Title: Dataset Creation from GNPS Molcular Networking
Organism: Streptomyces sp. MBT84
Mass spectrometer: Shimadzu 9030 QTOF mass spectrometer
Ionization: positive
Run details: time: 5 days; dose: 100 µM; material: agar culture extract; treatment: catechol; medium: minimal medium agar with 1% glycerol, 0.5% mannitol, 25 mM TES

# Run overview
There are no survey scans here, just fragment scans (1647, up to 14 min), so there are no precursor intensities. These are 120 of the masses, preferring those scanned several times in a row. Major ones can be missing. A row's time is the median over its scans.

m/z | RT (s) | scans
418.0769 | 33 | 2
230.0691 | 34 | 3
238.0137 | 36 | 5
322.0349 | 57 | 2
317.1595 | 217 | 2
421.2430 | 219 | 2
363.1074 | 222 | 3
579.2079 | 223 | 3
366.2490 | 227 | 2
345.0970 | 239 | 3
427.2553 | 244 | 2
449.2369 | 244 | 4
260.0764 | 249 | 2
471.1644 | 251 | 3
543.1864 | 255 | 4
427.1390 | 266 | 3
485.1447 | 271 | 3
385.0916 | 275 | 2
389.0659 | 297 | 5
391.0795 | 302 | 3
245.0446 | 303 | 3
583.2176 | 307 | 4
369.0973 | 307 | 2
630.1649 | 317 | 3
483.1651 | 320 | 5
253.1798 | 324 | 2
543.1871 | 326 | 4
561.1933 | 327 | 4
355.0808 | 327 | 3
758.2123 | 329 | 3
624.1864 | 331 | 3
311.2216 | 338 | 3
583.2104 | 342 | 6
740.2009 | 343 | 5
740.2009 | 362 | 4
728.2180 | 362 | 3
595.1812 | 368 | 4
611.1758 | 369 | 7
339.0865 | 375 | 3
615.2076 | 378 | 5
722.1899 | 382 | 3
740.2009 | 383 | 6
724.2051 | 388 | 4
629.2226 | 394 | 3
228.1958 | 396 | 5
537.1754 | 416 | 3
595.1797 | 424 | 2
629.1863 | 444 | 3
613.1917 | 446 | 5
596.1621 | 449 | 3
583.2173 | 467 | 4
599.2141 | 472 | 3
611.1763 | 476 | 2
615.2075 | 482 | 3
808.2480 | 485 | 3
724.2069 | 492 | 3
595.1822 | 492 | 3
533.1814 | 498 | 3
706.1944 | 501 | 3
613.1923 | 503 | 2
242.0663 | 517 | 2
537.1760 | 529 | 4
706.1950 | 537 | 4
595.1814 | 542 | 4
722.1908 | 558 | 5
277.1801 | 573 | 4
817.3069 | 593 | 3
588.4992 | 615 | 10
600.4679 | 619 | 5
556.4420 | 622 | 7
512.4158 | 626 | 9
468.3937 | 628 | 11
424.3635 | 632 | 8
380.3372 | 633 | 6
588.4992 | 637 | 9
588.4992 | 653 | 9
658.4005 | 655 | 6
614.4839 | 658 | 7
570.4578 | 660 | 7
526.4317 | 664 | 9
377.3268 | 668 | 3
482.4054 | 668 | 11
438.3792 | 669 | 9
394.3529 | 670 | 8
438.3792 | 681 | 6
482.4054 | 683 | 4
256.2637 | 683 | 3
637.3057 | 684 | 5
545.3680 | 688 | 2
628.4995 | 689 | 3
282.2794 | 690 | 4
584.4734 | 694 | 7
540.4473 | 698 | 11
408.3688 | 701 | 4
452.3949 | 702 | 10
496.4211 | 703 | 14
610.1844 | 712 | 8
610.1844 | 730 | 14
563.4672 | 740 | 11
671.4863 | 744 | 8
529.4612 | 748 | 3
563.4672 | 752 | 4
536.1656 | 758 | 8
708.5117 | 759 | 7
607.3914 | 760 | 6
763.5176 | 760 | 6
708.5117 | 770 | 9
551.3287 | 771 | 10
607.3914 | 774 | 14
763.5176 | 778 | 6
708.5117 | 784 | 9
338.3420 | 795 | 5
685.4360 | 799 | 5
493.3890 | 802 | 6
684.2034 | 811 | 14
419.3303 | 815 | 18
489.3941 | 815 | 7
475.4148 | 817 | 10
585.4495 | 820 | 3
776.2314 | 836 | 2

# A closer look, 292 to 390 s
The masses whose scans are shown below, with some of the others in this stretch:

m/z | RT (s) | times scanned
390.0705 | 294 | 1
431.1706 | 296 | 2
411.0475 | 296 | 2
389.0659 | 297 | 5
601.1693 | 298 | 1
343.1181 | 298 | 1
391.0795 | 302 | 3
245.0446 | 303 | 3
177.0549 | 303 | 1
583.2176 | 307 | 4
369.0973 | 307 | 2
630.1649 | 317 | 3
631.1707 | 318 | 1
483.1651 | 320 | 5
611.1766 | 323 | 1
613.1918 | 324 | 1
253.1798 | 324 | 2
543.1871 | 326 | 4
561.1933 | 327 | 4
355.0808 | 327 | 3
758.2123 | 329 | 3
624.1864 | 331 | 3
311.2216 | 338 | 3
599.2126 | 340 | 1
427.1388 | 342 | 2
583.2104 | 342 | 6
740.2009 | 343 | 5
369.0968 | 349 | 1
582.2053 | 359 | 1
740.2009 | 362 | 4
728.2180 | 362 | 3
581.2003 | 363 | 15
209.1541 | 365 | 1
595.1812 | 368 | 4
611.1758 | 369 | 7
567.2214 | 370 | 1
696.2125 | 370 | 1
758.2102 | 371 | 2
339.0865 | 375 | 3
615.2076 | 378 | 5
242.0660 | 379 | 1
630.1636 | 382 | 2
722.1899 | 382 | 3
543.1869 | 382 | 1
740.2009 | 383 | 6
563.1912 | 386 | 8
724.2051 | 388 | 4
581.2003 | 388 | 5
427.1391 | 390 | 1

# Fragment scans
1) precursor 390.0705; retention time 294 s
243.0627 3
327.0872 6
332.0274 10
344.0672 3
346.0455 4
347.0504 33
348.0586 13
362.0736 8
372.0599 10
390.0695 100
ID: Best ion formula, uncertain: C22H13O7+. The selected precursor is its M+1 isotope peak.

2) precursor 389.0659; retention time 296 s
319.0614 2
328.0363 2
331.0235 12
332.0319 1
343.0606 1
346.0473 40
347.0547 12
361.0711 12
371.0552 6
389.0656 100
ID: Ion C22H13O7+, likely [M+H]+ of C22H12O7; structure open.
Assigned peaks: 347.0547 = C20H11O6+ (loss of C2H2O) | 361.0711 = C21H13O6+ (loss of CO) | 389.0656 = C22H13O7+ (precursor)

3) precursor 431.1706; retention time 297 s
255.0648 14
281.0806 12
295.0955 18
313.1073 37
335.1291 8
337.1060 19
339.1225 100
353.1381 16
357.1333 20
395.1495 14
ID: Ion formula C23H27O8+; adduct and structure open.
Assigned peaks: 255.0648 = C15H11O4+ (loss of C8H16O4) | 281.0806 = C17H13O4+ (loss of C6H14O4) | 295.0955 = C18H15O4+ (loss of C5H12O4) | 313.1073 = C18H17O5+ (loss of C5H10O3) | 337.1060 = C20H17O5+ | 339.1225 = C20H19O5+ (loss of C3H8O3) | 353.1381 = C21H21O5+ (loss of C2H6O3) | 357.1333 = C20H21O6+ (loss of C3H6O2) | 395.1495 = C23H23O6+ (loss of 2 H2O)

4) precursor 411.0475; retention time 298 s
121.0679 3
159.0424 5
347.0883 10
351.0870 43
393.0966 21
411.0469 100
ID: Elutes with scan 2, and together they fit one molecule, C22H12O7, as [M+H]+ there and [M+Na]+ here. That would make the ion C22H12NaO7+.

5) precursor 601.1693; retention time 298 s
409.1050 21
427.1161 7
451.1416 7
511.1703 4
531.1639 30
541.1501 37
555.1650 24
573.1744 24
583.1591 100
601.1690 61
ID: Best ion formula, uncertain: C33H29O11+.
Assigned peaks: 409.1050 = C26H17O5+ (loss of C7H12O6) | 427.1161 = C26H19O6+ (loss of C7H10O5) | 531.1639 = C30H27O9+ (loss of C3H2O2) | 541.1501 = C31H25O9+ (loss of C2H4O2) | 555.1650 = C32H27O9+ (loss of CH2O2) | 573.1744 = C32H29O10+ (loss of CO) | 583.1591 = C33H27O10+ (loss of H2O) | 601.1690 = C33H29O11+ (precursor)

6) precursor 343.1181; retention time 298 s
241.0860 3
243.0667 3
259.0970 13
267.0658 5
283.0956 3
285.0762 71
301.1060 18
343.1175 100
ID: Best ion formula, uncertain: C19H19O6+.
Assigned peaks: 259.0970 = C15H15O4+ (loss of C4H4O2) | 267.0658 = C16H11O4+ (loss of C3H8O2) | 285.0762 = C16H13O5+ (loss of C3H6O) | 301.1060 = C17H17O5+ (loss of C2H2O) | 343.1175 = C19H19O6+ (precursor)
Possible structures for C19H18O6 [M+H]+ (probability): 20% 1-hydroxy-4,7-dimethoxy-6-(3-oxobutyl)-9h-xanthen-9-one, COc1cc2c(=O)c3c(O)ccc(OC)c3oc2cc1CCC(C)=O | 3% CC(=O)C1=C(C)C2(C)C(=CC1=O)Oc1c(C(C)=O)c(O)c(C)c(O)c12 | 77% none of these

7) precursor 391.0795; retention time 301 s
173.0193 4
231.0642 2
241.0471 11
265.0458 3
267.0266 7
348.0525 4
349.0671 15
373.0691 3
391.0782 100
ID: Neutral formula C20H16O7 ([M+Na]+); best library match 2-({2-[(2,4-dihydroxy-6-methylphenyl)carbonyl]-3-hydroxyphenyl}methyl)-6-hydroxy-4H-pyran-4-one, SMILES c1(Cc2cccc(O)c2C(=O)c2c(C)cc(O)cc2O)cc(O)cc(=O)o1. Compound class: Benzenoids / Benzene and substituted derivatives.
Assigned peaks: 241.0471 = C12H10NaO4+ (loss of C8H6O3) | 267.0266 = C13H8NaO5+ (loss of C7H8O2) | 349.0671 = C18H14NaO6+ (loss of C2H2O) | 373.0691 = C20H14NaO6+ (loss of H2O) | 391.0782 = C20H16NaO7+ (precursor)

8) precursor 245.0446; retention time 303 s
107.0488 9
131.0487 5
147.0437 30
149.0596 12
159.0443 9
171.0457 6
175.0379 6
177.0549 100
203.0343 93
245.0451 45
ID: Ion C13H9O5+, likely [M+H]+ of C13H8O5; structure open.
Assigned peaks: 131.0487 = C9H7O+ (loss of C4H2O4) | 147.0437 = C9H7O2+ (loss of C4H2O3) | 159.0443 = C10H7O2+ (loss of C3H2O3) | 175.0379 = C10H7O3+ (loss of C3H2O2) | 203.0343 = C11H7O4+ (loss of C2H2O) | 245.0451 = C13H9O5+ (precursor)

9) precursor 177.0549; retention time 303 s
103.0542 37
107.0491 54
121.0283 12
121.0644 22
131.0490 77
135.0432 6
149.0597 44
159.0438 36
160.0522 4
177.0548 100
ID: Ion formula C10H9O3+; adduct and structure open.
Assigned peaks: 103.0542 = C8H7+ (loss of C2H2O3) | 107.0491 = C7H7O+ (loss of C3H2O2) | 121.0283 = C7H5O2+ (loss of C3H4O) | 121.0644 = C8H9O+ (loss of C2O2) | 131.0490 = C9H7O+ (loss of CH2O2) | 135.0432 = C8H7O2+ (loss of C2H2O) | 149.0597 = C9H9O2+ (loss of CO) | 159.0438 = C10H7O2+ (loss of H2O) | 177.0548 = C10H9O3+ (precursor)

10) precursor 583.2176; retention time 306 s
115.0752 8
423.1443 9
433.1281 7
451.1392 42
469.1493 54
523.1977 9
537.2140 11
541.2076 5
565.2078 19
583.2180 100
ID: Ion C31H35O11+, likely [M+H]+ of C31H34O11; structure open.
Assigned peaks: 115.0752 = C6H11O2+ | 423.1443 = C24H23O7+ (loss of C7H12O4) | 433.1281 = C25H21O7+ (loss of C6H14O4) | 451.1392 = C25H23O8+ (loss of C6H12O3) | 469.1493 = C25H25O9+ (loss of C6H10O2) | 523.1977 = C29H31O9+ (loss of C2H4O2) | 541.2076 = C29H33O10+ (loss of C2H2O) | 565.2078 = C31H33O10+ (loss of H2O) | 583.2180 = C31H35O11+ (precursor)

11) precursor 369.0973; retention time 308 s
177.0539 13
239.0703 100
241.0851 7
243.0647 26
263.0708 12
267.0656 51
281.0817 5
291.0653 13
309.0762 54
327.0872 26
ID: Ion C20H17O7+, likely [M+H]+ of C20H16O7; structure open.
Assigned peaks: 177.0539 = C10H9O3+ (loss of C10H8O4) | 239.0703 = C15H11O3+ (loss of C5H6O4) | 241.0851 = C15H13O3+ (loss of C5H4O4) | 243.0647 = C14H11O4+ (loss of C6H6O3) | 263.0708 = C17H11O3+ (loss of C3H6O4) | 267.0656 = C16H11O4+ (loss of C4H6O3) | 281.0817 = C17H13O4+ (loss of C3H4O3) | 291.0653 = C18H11O4+ (loss of C2H6O3) | 309.0762 = C18H13O5+ (loss of C2H4O2) | 327.0872 = C18H15O6+ (loss of C2H2O)
Possible structures for C20H16O7 [M+H]+ (probability): 48% CC(=O)c1c(O)cc(O)cc1-c1c(O)cccc1Cc1cc(O)cc(=O)o1 | 3% CC(=O)OC1=CC2=C3c4ccc(OC(C)=O)cc4OCC3(O)CC2=CC1=O | 3% CC(=O)c1c(O)cc(O)cc1-c1c(O)cccc1Cc1ccc(O)c(=O)o1 | 46% none of these

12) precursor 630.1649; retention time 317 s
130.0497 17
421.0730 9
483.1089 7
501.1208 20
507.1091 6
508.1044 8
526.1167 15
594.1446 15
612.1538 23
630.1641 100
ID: Precursor loses H2O to 612.1538, 2 H2O to 594.1446, C5H7NO3 to 501.1208. Small ions: 130.0497 C5H8NO3+.

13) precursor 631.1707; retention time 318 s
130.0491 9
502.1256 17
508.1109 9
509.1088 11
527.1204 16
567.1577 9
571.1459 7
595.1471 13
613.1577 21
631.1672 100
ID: Formula only (level 4): C26H24F2N8O9, [M+H]+.
Assigned peaks: 130.0491 = C5H8NO3+ | 508.1109 = C23H18N5O9+ (loss of C3H7F2N3) | 509.1088 = C24H18FN4O8+ (loss of C2H7FN4O) | 567.1577 = C24H23N8O9+ (loss of C2H2F2) | 571.1459 = C24H22FN7O9+• | 595.1471 = C26H21F2N8O7+ (loss of 2 H2O) | 613.1577 = C26H23F2N8O8+ (loss of H2O) | 631.1672 = C26H25F2N8O9+ (precursor)

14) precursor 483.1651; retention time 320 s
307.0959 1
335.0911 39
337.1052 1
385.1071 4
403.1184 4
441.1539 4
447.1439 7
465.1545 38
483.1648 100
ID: Best ion formula, uncertain: C26H27O9+.
Assigned peaks: 335.0911 = C20H15O5+ (loss of C6H12O4) | 385.1071 = C24H17O5+ | 403.1184 = C24H19O6+ | 441.1539 = C24H25O8+ (loss of C2H2O) | 447.1439 = C26H23O7+ (loss of 2 H2O) | 465.1545 = C26H25O8+ (loss of H2O) | 483.1648 = C26H27O9+ (precursor)

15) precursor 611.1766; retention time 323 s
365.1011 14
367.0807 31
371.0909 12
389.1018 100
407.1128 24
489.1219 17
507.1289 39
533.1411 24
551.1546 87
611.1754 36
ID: Ion C31H31O13+, likely [M+H]+ of C31H30O13; structure open.
Assigned peaks: 365.1011 = C21H17O6+ | 367.0807 = C20H15O7+ | 371.0909 = C23H15O5+ | 389.1018 = C23H17O6+ | 407.1128 = C23H19O7+ | 507.1289 = C27H23O10+ (loss of C4H8O3) | 551.1546 = C29H27O11+ (loss of C2H4O2) | 611.1754 = C31H31O13+ (precursor)

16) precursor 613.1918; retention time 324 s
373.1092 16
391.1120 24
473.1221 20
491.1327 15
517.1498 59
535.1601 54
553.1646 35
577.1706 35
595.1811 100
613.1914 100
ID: Precursor loses H2O to 595.1811, 2 H2O to 577.1706. Ranked ion formulas (unconfirmed): C33H30FN4O5S+ 0.25; C30H28F3N4O7+ 0.25.

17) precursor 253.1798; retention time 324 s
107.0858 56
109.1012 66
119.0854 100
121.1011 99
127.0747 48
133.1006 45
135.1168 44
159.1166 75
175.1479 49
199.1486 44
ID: Ion C15H25O3+, likely [M+H]+ of C15H24O3; structure open.
Assigned peaks: 107.0858 = C8H11+ (loss of C7H14O3) | 109.1012 = C8H13+ (loss of C7H12O3) | 119.0854 = C9H11+ (loss of C6H14O3) | 121.1011 = C9H13+ (loss of C6H12O3) | 127.0747 = C7H11O2+ (loss of C8H14O) | 133.1006 = C10H13+ (loss of C5H12O3) | 135.1168 = C10H15+ (loss of C5H10O3) | 159.1166 = C12H15+ | 175.1479 = C13H19+ (loss of C2H6O3) | 199.1486 = C15H19+ (loss of 3 H2O)
Possible structures for C15H24O3 [M+H]+ (probability): 15% tricinonoic acid, C=C(C=CC(CCC(C)=O)C(C)C)CCC(=O)O | 8% 7-methylidene-10-oxo-4-propan-2-ylundec-5-enoic acid, C=C(C=CC(CCC(=O)O)C(C)C)CCC(C)=O | 77% none of these

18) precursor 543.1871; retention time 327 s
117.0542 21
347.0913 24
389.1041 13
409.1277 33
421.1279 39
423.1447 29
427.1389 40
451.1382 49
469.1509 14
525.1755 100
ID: Best ion formula, uncertain: C28H31O11+.
Assigned peaks: 117.0542 = C5H9O3+ | 347.0913 = C21H15O5+ (loss of C7H16O6) | 409.1277 = C23H21O7+ (loss of C5H10O4) | 421.1279 = C24H21O7+ (loss of C4H10O4) | 423.1447 = C24H23O7+ (loss of C4H8O4) | 427.1389 = C23H23O8+ (loss of C5H8O3) | 451.1382 = C25H23O8+ (loss of C3H8O3) | 469.1509 = C25H25O9+ (loss of C3H6O2) | 525.1755 = C28H29O10+ (loss of H2O)

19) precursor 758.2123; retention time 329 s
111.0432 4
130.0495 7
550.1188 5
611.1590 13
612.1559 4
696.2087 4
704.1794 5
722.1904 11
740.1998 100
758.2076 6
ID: Precursor loses H2O to 740.1998, 2 H2O to 722.1904. Small ions: 130.0495 C5H8NO3+.

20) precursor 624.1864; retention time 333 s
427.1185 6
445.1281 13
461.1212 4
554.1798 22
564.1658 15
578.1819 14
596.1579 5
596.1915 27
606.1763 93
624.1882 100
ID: Precursor loses H2O to 606.1763, CO to 596.1915, CH2O2 to 578.1819, C2H4O2 to 564.1658. Ranked ion formulas (unconfirmed): C35H30NO10+ 0.85; C30H35NNaO10S+ 0.15. If C35H30NO10+: peaks explained: 606.1763 C35H28NO9+, 596.1915 C34H30NO9+, 578.1819 C34H28NO8+, 564.1658 C33H26NO8+, 554.1798 C32H28NO8+, 461.1212 C26H21O8+, 445.1281 C26H21O7+, 427.1185 C26H19O6+.

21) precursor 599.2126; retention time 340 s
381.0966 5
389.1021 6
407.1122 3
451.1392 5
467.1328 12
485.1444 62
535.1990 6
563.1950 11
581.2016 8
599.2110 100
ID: Ion C31H35O12+, likely [M+H]+ of C31H34O12; structure open.
Assigned peaks: 381.0966 = C21H17O7+ | 389.1021 = C23H17O6+ | 407.1122 = C23H19O7+ (loss of C8H16O5) | 451.1392 = C25H23O8+ (loss of C6H12O4) | 467.1328 = C25H23O9+ (loss of C6H12O3) | 485.1444 = C25H25O10+ (loss of C6H10O2) | 581.2016 = C31H33O11+ (loss of H2O) | 599.2110 = C31H35O12+ (precursor)

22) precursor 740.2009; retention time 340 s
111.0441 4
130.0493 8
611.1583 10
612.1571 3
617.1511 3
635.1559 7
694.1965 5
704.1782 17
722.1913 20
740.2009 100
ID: Precursor loses H2O to 722.1913, 2 H2O to 704.1782, CH2O2 to 694.1965, C5H7NO3 to 611.1583. Ranked ion formulas (unconfirmed): C30H37F3NO17+ 0.81; C36H38NO14S+ 0.17. The first would be C30H36F3NO17 as [M+H]+. If C30H37F3NO17+: fragment formulas: 722.1913 C30H35F3NO16+, 704.1782 C30H33F3NO15+, 694.1965 C29H35F3NO15+, 635.1559 C27H30F3O14+, 130.0493 C5H8NO3+, 111.0441 C6H7O2+.

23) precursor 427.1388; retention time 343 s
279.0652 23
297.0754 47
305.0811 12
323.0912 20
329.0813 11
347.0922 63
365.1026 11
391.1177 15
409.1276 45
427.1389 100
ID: Ion formula C23H23O8+; adduct and structure open.
Assigned peaks: 279.0652 = C17H11O4+ (loss of C6H12O4) | 297.0754 = C17H13O5+ (loss of C6H10O3) | 305.0811 = C19H13O4+ (loss of C4H10O4) | 323.0912 = C19H15O5+ (loss of C4H8O3) | 329.0813 = C21H13O4+ | 347.0922 = C21H15O5+ | 365.1026 = C21H17O6+ (loss of C2H6O2) | 391.1177 = C23H19O6+ (loss of 2 H2O) | 409.1276 = C23H21O7+ (loss of H2O) | 427.1389 = C23H23O8+ (precursor)

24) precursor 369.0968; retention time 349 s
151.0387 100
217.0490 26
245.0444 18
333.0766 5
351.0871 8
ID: Ion formula C20H17O7+; adduct and structure open.
Assigned peaks: 151.0387 = C8H7O3+ | 217.0490 = C12H9O4+ (loss of C8H8O3) | 245.0444 = C13H9O5+ (loss of C7H8O2) | 333.0766 = C20H13O5+ (loss of 2 H2O) | 351.0871 = C20H15O6+ (loss of H2O)

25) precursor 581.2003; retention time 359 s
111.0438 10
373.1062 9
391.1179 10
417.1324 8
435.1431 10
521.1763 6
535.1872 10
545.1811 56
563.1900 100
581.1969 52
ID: Precursor loses H2O to 563.1900, C6H10O4 to 435.1431. Ranked ion formulas (unconfirmed): C31H33O11+ 0.85. The first would be C31H32O11 as [M+H]+. If C31H33O11+: fragments: 563.1900 C31H31O10+, 545.1811 C31H29O9+, 435.1431 C25H23O7+, 417.1324 C25H21O6+, 391.1179 C23H19O6+, 373.1062 C23H17O5+, 111.0438 C6H7O2+.

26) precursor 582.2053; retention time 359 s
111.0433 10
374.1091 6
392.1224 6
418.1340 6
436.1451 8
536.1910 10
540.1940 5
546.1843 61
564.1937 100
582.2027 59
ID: Precursor loses H2O to 564.1937, 2 H2O to 546.1843. Ranked ion formulas (unconfirmed): C27H33N3NaO10+ 0.22.

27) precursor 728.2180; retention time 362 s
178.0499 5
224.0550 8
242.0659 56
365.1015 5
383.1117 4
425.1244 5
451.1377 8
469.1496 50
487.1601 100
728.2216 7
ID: Ranked ion formulas (unconfirmed): C35H38NO16+ 0.82. If C35H38NO16+: assigned ions: 487.1601 C25H27O10+, 469.1496 C25H25O9+, 451.1377 C25H23O8+, 425.1244 C23H21O8+, 365.1015 C21H17O6+, 242.0659 C10H12NO6+, 224.0550 C10H10NO5+, 178.0499 C9H8NO3+.

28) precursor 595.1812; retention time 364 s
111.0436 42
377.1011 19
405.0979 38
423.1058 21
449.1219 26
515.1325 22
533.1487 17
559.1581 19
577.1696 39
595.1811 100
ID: Ion C31H31O12+, likely [M+H]+ of C31H30O12; structure open.
Assigned peaks: 111.0436 = C6H7O2+ | 377.1011 = C22H17O6+ | 405.0979 = C23H17O7+ (loss of C8H14O5) | 423.1058 = C23H19O8+ (loss of C8H12O4) | 449.1219 = C25H21O8+ (loss of C6H10O4) | 515.1325 = C29H23O9+ | 559.1581 = C31H27O10+ (loss of 2 H2O) | 577.1696 = C31H29O11+ (loss of H2O) | 595.1811 = C31H31O12+ (precursor)

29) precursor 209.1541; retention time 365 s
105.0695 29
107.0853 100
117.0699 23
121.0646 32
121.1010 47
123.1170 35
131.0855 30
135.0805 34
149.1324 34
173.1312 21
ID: Ion formula C13H21O2+; adduct and structure open.
Assigned peaks: 105.0695 = C8H9+ (loss of C5H12O2) | 107.0853 = C8H11+ (loss of C5H10O2) | 121.0646 = C8H9O+ (loss of C5H12O) | 121.1010 = C9H13+ (loss of C4H8O2) | 123.1170 = C9H15+ (loss of C4H6O2) | 131.0855 = C10H11+ | 135.0805 = C9H11O+ (loss of C4H10O) | 149.1324 = C11H17+ (loss of C2H4O2)
Possible structures for C13H20O2 [M+H]+ (probability): 34% CC(=O)C=CC12OC1(C)CCCC2(C)C | 66% none of these

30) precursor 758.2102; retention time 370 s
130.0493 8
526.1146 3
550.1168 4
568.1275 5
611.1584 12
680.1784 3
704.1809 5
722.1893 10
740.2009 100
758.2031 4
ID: Precursor loses H2O to 740.2009, 2 H2O to 722.1893. Small ions: 130.0493 C5H8NO3+. Ranked ion formulas (unconfirmed): C30H41NNaO20+ 0.19.

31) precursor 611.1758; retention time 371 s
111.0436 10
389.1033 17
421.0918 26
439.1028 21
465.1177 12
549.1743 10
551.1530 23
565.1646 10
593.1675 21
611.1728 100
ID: Best ion formula, uncertain: C31H31O13+.
Assigned peaks: 111.0436 = C6H7O2+ | 389.1033 = C23H17O6+ | 421.0918 = C23H17O8+ (loss of C8H14O5) | 439.1028 = C23H19O9+ (loss of C8H12O4) | 465.1177 = C25H21O9+ (loss of C6H10O4) | 549.1743 = C30H29O10+ (loss of CH2O3) | 551.1530 = C29H27O11+ (loss of C2H4O2) | 593.1675 = C31H29O12+ (loss of H2O) | 611.1728 = C31H31O13+ (precursor)

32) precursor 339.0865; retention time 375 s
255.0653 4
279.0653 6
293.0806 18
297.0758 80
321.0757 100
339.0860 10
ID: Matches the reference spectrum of Rabelomycin. Formula C19H14O6, ion [M+H]+, structure O=C1CC(C)(O)Cc2cc(O)c3c(c21)C(=O)c1cccc(O)c1C3=O. A positional isomer or stereoisomer could give the same spectrum. (Phenylpropanoids and polyketides > Angucyclines).
Assigned peaks: 255.0653 = C15H11O4+ (loss of C4H4O2) | 279.0653 = C17H11O4+ (loss of C2H4O2) | 293.0806 = C18H13O4+ (loss of CH2O2) | 297.0758 = C17H13O5+ (loss of C2H2O) | 321.0757 = C19H13O5+ (loss of H2O) | 339.0860 = C19H15O6+ (precursor)

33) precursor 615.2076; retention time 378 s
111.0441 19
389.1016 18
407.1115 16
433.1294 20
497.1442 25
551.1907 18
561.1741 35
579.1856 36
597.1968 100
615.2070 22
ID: Ion C31H35O13+, likely [M+H]+ of C31H34O13; structure open.
Assigned peaks: 111.0441 = C6H7O2+ | 389.1016 = C23H17O6+ | 407.1115 = C23H19O7+ | 433.1294 = C25H21O7+ (loss of C6H14O6) | 497.1442 = C26H25O10+ (loss of C5H10O3) | 551.1907 = C30H31O10+ (loss of CH2O2 + H2O) | 561.1741 = C31H29O10+ (loss of 3 H2O) | 579.1856 = C31H31O11+ (loss of 2 H2O) | 597.1968 = C31H33O12+ (loss of H2O) | 615.2070 = C31H35O13+ (precursor)

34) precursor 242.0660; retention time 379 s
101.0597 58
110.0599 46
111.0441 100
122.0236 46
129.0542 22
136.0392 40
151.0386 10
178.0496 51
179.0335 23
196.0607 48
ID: Ion C10H12NO6+, likely [M+H]+ of C10H11NO6; structure open.
Assigned peaks: 101.0597 = C5H9O2+ (loss of C5H3NO4) | 110.0599 = C6H8NO+ (loss of C4H4O5) | 111.0441 = C6H7O2+ (loss of C4H5NO4) | 122.0236 = C6H4NO2+ (loss of C4H8O4) | 129.0542 = C6H9O3+ (loss of C4H3NO3) | 136.0392 = C7H6NO2+ (loss of C3H6O4) | 151.0386 = C8H7O3+ (loss of C2H5NO3) | 178.0496 = C9H8NO3+ (loss of CH2O2 + H2O) | 179.0335 = C9H7O4+ (loss of CH5NO2) | 196.0607 = C9H10NO4+ (loss of CH2O2)

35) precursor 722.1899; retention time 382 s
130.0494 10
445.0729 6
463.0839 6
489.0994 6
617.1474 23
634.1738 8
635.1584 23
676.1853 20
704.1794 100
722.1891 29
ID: Precursor loses H2O to 704.1794, CH2O2 to 676.1853. Small ions: 130.0494 C5H8NO3+. Ranked ion formulas (unconfirmed): C27H36N3O20+ 0.13.

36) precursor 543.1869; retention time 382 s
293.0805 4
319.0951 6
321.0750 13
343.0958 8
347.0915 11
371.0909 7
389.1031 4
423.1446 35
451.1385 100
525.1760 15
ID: Best ion formula, uncertain: C28H31O11+.
Assigned peaks: 319.0951 = C20H15O4+ | 321.0750 = C19H13O5+ | 347.0915 = C21H15O5+ (loss of C7H16O6) | 423.1446 = C24H23O7+ (loss of C4H8O4) | 451.1385 = C25H23O8+ (loss of C3H8O3) | 525.1760 = C28H29O10+ (loss of H2O)

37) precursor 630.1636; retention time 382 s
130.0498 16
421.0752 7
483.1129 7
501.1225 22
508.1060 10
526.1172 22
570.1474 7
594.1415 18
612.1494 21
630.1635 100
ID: Precursor loses 2 H2O to 594.1415. Small ions: 130.0498 C5H8NO3+.

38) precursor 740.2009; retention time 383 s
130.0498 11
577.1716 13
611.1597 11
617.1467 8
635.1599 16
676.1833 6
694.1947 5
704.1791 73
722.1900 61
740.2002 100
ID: Precursor loses H2O to 722.1900, 2 H2O to 704.1791, C5H7NO3 to 611.1597. Small ions: 130.0498 C5H8NO3+. Ranked ion formulas (unconfirmed): C39H35ClN3O10+ 0.13.

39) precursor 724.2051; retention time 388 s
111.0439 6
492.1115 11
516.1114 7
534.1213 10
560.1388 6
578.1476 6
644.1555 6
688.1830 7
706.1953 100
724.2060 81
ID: Level 4: C30H36F3NO16 | [M+H]+.
Assigned peaks: 111.0439 = C6H7O2+ | 516.1114 = C22H21F3NO10+ | 534.1213 = C22H23F3NO11+ (loss of C8H14O5) | 578.1476 = C24H27F3NO12+ (loss of C6H10O4) | 688.1830 = C30H33F3NO14+ (loss of 2 H2O) | 706.1953 = C30H35F3NO15+ (loss of H2O) | 724.2060 = C30H37F3NO16+ (precursor)

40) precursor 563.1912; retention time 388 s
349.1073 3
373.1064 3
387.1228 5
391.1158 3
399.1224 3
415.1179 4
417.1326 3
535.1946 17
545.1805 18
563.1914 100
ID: Best ion formula, uncertain: C31H31O10+.
Assigned peaks: 349.1073 = C21H17O5+ | 373.1064 = C23H17O5+ (loss of C8H14O5) | 387.1228 = C24H19O5+ (loss of C7H12O5) | 391.1158 = C23H19O6+ (loss of C8H12O4) | 399.1224 = C25H19O5+ (loss of C6H12O5) | 415.1179 = C25H19O6+ (loss of C6H12O4) | 417.1326 = C25H21O6+ (loss of C6H10O4) | 535.1946 = C30H31O9+ (loss of CO) | 545.1805 = C31H29O9+ (loss of H2O) | 563.1914 = C31H31O10+ (precursor)

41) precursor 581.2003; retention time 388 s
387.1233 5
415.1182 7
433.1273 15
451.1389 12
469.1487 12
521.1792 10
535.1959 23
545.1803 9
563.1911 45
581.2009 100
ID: Best ion formula, uncertain: C31H33O11+. A better scan would help confirm this.
Assigned peaks: 387.1233 = C24H19O5+ (loss of C7H14O6) | 415.1182 = C25H19O6+ (loss of C6H14O5) | 433.1273 = C25H21O7+ (loss of C6H12O4) | 451.1389 = C25H23O8+ (loss of C6H10O3) | 469.1487 = C25H25O9+ (loss of C6H8O2) | 521.1792 = C29H29O9+ (loss of C2H4O2) | 535.1959 = C30H31O9+ (loss of CH2O2) | 545.1803 = C31H29O9+ (loss of 2 H2O) | 563.1911 = C31H31O10+ (loss of H2O) | 581.2009 = C31H33O11+ (precursor)

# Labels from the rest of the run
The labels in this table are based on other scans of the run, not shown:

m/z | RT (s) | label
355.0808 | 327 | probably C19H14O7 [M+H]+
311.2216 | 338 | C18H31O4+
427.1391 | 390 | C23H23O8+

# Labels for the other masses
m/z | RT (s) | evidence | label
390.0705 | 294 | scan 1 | perhaps an isotope peak of C22H13O7+
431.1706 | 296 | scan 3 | C23H27O8+
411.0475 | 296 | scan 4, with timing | probably [M+Na]+ of the molecule that gives 389.0659 (C22H12O7)
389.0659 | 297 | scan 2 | probably C22H12O7 [M+H]+
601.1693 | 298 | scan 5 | tentatively C33H29O11+
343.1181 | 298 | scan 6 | tentatively C19H19O6+
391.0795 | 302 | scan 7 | putatively 2-({2-[(2,4-dihydroxy-6-methylphenyl)carbonyl]-3-hydroxyphenyl}methyl)-6-hydroxy-4H-pyran-4-one, C20H16O7 [M+Na]+
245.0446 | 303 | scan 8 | probably C13H8O5 [M+H]+
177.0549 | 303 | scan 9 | C10H9O3+
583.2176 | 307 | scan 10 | probably C31H34O11 [M+H]+
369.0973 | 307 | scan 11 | probably C20H16O7 [M+H]+
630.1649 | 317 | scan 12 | unknown
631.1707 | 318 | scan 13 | probably C26H24F2N8O9 [M+H]+
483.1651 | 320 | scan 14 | tentatively C26H27O9+
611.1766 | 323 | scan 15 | probably C31H30O13 [M+H]+
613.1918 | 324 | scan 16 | unknown
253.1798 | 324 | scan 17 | probably C15H24O3 [M+H]+
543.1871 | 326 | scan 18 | tentatively C28H31O11+
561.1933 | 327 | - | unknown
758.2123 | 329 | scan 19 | unknown
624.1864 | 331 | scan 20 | unknown
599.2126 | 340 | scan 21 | probably C31H34O12 [M+H]+
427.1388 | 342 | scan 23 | C23H23O8+
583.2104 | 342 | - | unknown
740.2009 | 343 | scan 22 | unknown
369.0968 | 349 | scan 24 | C20H17O7+
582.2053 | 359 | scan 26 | unknown
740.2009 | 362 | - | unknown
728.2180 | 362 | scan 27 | unknown
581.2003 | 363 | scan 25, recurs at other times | unknown (perhaps background, or a peak's tail)
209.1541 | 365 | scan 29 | C13H21O2+
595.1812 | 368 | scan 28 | probably C31H30O12 [M+H]+
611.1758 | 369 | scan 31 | tentatively C31H31O13+
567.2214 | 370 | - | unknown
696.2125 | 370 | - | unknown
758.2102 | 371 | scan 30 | unknown
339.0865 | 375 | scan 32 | putatively Rabelomycin, C19H14O6 [M+H]+
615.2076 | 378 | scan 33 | probably C31H34O13 [M+H]+
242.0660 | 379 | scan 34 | probably C10H11NO6 [M+H]+
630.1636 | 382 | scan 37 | unknown
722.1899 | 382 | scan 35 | unknown
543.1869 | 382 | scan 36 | tentatively C28H31O11+
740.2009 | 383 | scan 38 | unknown
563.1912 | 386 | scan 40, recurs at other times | tentatively C31H31O10+ (perhaps background, or a peak's tail)
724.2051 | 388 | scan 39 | probably C30H36F3NO16 [M+H]+
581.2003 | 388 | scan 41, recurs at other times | tentatively C31H33O11+ (perhaps background, or a peak's tail)

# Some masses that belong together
- At 297 s, 2 masses probably come from one molecule, C22H12O7: 389.0659 [M+H]+ and 411.0475 [M+Na]+.